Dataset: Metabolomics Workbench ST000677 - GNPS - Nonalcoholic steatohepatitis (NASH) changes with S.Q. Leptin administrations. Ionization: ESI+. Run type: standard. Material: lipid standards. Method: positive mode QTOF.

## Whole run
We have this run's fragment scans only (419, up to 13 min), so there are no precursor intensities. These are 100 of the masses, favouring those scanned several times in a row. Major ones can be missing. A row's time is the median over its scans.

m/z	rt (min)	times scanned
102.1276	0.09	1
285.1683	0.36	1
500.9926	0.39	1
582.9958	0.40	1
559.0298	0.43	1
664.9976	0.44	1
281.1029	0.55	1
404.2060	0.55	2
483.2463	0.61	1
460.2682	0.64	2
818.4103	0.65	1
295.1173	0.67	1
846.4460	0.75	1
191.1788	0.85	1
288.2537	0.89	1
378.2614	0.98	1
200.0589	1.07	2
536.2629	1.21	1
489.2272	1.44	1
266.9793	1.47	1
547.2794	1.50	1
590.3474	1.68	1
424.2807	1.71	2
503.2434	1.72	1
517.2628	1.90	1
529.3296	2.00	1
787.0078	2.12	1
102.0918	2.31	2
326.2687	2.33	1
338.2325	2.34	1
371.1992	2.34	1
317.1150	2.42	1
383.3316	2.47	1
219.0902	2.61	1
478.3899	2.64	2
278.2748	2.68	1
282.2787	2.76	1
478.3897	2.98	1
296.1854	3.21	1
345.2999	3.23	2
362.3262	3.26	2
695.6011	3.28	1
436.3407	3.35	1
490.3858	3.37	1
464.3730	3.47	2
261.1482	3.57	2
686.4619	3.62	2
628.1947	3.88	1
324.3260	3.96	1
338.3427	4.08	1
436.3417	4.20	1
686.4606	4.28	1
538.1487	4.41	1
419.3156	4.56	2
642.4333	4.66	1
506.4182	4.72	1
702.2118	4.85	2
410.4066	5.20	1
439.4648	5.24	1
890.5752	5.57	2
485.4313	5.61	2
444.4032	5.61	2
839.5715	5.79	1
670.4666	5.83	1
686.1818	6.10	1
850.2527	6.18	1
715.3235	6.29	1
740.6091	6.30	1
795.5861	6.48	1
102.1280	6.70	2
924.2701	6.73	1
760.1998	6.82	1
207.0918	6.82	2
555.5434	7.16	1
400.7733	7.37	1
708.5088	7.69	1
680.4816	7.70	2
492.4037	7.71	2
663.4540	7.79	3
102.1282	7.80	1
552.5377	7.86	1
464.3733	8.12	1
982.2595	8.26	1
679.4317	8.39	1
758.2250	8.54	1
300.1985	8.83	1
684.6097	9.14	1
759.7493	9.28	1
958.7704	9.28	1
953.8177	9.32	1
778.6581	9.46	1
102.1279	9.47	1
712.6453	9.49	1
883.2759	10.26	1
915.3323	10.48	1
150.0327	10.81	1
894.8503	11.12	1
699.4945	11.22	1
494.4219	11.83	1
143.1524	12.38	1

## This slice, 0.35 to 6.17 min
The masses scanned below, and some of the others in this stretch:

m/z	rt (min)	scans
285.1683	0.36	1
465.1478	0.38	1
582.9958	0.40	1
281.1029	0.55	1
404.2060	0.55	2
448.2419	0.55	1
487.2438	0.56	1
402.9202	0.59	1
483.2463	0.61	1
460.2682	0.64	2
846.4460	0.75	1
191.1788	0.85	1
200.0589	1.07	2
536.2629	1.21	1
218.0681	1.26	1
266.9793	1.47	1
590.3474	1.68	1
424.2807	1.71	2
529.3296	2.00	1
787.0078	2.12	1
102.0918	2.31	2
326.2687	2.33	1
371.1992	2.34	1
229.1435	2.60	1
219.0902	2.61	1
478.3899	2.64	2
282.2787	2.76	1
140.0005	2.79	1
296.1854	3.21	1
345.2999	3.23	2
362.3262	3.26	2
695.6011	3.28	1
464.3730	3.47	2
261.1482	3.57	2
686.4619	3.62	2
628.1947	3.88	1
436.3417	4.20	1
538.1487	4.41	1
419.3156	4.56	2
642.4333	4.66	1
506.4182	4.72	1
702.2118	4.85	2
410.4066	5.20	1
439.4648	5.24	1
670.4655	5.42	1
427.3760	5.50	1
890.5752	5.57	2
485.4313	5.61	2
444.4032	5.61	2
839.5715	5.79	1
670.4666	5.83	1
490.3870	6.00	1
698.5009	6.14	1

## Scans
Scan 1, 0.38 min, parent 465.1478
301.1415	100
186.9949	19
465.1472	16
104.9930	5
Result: Tentative formulas, best first: C16H30KN2O11+, score 0.20; C25H25N2O5S+, score 0.11.

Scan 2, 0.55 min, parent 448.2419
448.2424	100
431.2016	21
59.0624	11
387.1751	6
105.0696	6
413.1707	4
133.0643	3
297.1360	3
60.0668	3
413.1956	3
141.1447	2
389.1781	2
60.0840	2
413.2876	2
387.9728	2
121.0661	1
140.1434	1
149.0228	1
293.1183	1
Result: By mass alone: 140.1434 C9H18N+, 105.0696 C8H9+.

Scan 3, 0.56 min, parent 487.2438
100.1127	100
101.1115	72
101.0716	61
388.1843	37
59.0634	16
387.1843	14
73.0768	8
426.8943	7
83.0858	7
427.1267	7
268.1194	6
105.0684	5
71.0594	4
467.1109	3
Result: By mass alone: 101.0716 C4H9N2O+, 100.1127 C6H14N+, 83.0858 C6H11+, 73.0768 C3H9N2+.

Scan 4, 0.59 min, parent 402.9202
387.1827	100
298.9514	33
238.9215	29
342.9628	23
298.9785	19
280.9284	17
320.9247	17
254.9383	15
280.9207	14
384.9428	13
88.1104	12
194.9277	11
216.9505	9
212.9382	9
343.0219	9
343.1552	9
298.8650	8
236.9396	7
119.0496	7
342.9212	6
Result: Likely inorganic or metal-containing ion. Confidence 0.65.

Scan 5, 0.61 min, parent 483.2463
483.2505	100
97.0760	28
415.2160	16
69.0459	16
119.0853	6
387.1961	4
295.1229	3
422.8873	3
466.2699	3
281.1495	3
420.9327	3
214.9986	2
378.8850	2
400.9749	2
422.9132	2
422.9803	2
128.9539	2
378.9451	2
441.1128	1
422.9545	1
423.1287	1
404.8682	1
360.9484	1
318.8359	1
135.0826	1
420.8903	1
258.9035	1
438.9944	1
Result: By mass alone: 119.0853 C9H11+, 97.0760 C5H9N2+.

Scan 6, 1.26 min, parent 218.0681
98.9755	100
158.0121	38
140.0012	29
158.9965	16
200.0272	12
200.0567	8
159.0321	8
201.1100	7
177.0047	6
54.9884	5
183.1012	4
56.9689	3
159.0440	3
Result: Reads as calcium adduct ion (CaC7H16NO4+). Confidence 0.62.

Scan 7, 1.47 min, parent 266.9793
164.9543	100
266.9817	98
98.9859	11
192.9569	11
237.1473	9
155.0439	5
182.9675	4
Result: Likely inorganic or metal-containing ion. Confidence 0.80.

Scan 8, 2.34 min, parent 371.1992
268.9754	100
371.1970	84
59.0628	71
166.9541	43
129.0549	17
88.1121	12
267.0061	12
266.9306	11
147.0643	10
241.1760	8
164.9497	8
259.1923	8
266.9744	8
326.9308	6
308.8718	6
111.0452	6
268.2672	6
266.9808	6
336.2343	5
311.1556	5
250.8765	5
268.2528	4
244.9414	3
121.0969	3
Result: By mass alone: 129.0549 C6H9O3+, 88.1121 C5H14N+.

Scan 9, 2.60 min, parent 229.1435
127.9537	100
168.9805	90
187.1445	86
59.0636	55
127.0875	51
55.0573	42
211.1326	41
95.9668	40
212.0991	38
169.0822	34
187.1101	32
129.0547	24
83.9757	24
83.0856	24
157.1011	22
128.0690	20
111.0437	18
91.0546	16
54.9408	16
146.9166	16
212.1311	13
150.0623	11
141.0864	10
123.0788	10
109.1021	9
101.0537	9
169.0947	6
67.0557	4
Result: Mass differences fit H2O to 211.1326, C6H10O4 to 83.0856. By mass alone: 129.0547 C6H9O3+, 83.0856 C6H11+.

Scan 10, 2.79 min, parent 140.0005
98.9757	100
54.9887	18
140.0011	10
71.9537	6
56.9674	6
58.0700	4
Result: Likely inorganic or metal-containing ion. Confidence 0.80.

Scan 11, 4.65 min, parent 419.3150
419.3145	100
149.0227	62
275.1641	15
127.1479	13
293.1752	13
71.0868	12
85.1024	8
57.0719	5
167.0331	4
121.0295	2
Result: Likely Diisononyl phthalate, CC(C)CCCCCCOC(=O)c1ccccc1C(=O)OCCCCCCC(C)C or a close isomer (C26H42O4, [M+H]+). Confidence 0.76. Likely class: Benzene and substituted derivatives.
Peaks: m/z 419.3145 precursor; m/z 293.1752 C17H25O4+; m/z 275.1641 C17H23O3+; m/z 167.0331 C8H7O4+; m/z 149.0227 C8H5O3+; m/z 127.1479 C9H19+

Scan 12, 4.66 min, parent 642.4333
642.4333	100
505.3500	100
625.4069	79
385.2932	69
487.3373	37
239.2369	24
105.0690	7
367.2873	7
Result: Mass differences fit NH3 to 625.4069. By mass alone: 105.0690 C8H9+.

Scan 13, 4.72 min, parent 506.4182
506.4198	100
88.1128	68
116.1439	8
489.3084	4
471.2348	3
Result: Tentative formulas, best first: C31H56NO4+, score 0.19. By mass alone: 116.1439 C7H18N+, 88.1128 C5H14N+.

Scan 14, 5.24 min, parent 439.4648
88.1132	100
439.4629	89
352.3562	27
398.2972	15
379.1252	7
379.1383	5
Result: Tentative composition C28H59N2O+. A better scan would help confirm this.

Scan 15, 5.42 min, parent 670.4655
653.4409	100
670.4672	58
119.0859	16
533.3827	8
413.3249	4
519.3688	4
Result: C40H64NO7+; most likely C40H60O7 as [M+NH4]+. No structure assigned. Confidence 0.79.
Peaks: m/z 670.4672 precursor; m/z 653.4409 C40H61O7+ (NH3 lost); m/z 533.3827 C32H53O6+; m/z 519.3688 C31H51O6+; m/z 413.3249 C24H45O5+; m/z 119.0859 C9H11+

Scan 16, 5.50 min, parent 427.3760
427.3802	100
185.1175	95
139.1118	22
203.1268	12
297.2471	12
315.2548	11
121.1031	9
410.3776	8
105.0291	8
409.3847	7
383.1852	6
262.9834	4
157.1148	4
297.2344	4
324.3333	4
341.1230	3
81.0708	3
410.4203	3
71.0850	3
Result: C26H51O4+; most likely C26H50O4 as [M+H]+. No structure assigned. A better scan would help confirm this. Confidence 0.84.
Structure candidates for C26H50O4 [M+H]+, most likely first: Dioctyl sebacate, CCCCCCCCOC(=O)CCCCCCCCC(=O)OCCCCCCCC 0.18; bis (2ethylhexyl) sebacate, CCCCC(CC)COC(=O)CCCCCCCCC(=O)OCC(CC)CCCC 0.10; bis(6-methylheptyl) decanedioate, CC(C)CCCCCOC(=O)CCCCCCCCC(=O)OCCCCCC(C)C 0.06; bis(2-ethylhexyl) 2,5-diethylhexanedioate, CCCCC(CC)COC(=O)C(CC)CCC(CC)C(=O)OCC(CC)CCCC 0.04; not listed 0.62
Peaks: m/z 427.3802 precursor; m/z 203.1268 C10H19O4+; m/z 185.1175 C10H17O3+; m/z 139.1118 C9H15O+

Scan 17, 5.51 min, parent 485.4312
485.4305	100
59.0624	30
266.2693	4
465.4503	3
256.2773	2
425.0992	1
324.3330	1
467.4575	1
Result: Composition C28H57N2O4+; not identified further. Another ion of the same compound would help confirm this.

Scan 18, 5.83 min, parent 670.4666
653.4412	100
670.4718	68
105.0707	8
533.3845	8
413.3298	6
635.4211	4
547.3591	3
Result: Tentative formulas, best first: C40H64NO7+, score 0.72. Under C40H64NO7+: assigned product ions: 653.4412 C40H61O7+, 533.3845 C32H53O6+, 105.0707 C8H9+. Mass differences fit NH3 to 653.4412.

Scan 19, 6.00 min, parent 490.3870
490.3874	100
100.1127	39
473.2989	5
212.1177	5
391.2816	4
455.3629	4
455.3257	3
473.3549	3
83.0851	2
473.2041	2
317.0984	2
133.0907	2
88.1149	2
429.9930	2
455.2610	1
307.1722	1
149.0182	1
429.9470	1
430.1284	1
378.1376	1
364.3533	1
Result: By mass alone: 100.1127 C6H14N+, 83.0851 C6H11+.

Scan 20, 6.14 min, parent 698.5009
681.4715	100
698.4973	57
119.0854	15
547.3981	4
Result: Tentative composition C42H68NO7+. Confidence 0.58.
Structure candidates for C42H64O7 [M+NH4]+, most likely first: CCCCCCCCCCCCCCCCCC(=O)OCC(O)C1OC(c2ccc(C)c(C)c2)OC2COC(c3ccc(C)c(C)c3)OC21 0.14; not listed 0.86
Peaks: m/z 698.4973 precursor; m/z 681.4715 C42H65O7+ (NH3 lost); m/z 547.3981 C33H55O6+; m/z 119.0854 C9H11+

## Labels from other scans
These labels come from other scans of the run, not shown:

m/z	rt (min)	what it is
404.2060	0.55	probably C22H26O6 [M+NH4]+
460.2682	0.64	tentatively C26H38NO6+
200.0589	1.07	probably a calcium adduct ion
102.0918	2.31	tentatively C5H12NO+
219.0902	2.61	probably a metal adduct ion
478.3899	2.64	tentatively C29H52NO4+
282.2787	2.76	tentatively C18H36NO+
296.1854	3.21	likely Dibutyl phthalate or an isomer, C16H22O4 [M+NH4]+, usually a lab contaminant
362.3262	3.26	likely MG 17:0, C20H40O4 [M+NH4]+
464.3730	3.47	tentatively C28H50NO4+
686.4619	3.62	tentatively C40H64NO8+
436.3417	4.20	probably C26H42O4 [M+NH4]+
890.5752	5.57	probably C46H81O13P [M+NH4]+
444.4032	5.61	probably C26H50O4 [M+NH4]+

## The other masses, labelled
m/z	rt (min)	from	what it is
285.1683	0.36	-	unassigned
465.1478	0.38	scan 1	unassigned
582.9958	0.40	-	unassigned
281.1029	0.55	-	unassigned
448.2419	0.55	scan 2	unassigned
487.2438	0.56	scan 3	unassigned
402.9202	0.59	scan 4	probably an inorganic or metal-containing ion
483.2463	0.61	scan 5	unassigned
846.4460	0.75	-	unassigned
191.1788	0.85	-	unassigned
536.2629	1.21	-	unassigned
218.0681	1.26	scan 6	probably a calcium adduct ion
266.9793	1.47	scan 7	probably an inorganic or metal-containing ion
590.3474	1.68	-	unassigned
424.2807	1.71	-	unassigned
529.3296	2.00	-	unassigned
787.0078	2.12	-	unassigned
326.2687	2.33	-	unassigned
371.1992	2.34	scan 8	unassigned
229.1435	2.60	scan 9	unassigned
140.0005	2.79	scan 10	probably an inorganic or metal-containing ion
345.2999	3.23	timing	probably [M+H]+ of the molecule that gives 362.3262 (likely MG 17:0)
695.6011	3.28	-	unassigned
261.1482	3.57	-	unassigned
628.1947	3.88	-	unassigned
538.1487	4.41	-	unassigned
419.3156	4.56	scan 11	likely Diisononyl phthalate or an isomer, C26H42O4 [M+H]+, usually a lab contaminant
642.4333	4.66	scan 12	unassigned
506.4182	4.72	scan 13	unassigned
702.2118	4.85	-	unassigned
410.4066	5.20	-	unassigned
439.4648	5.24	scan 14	tentatively C28H59N2O+
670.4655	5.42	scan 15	probably C40H60O7 [M+NH4]+
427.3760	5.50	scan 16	probably C26H50O4 [M+H]+
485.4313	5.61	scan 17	probably C28H57N2O4+
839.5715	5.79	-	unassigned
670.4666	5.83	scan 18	unassigned
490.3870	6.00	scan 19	unassigned
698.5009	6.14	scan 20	tentatively C42H68NO7+

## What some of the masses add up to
- At 3.26 min, 2 masses probably come from one molecule, likely MG 17:0 (C20H40O4): 362.3262 [M+NH4]+ and 345.2999 [M+H]+.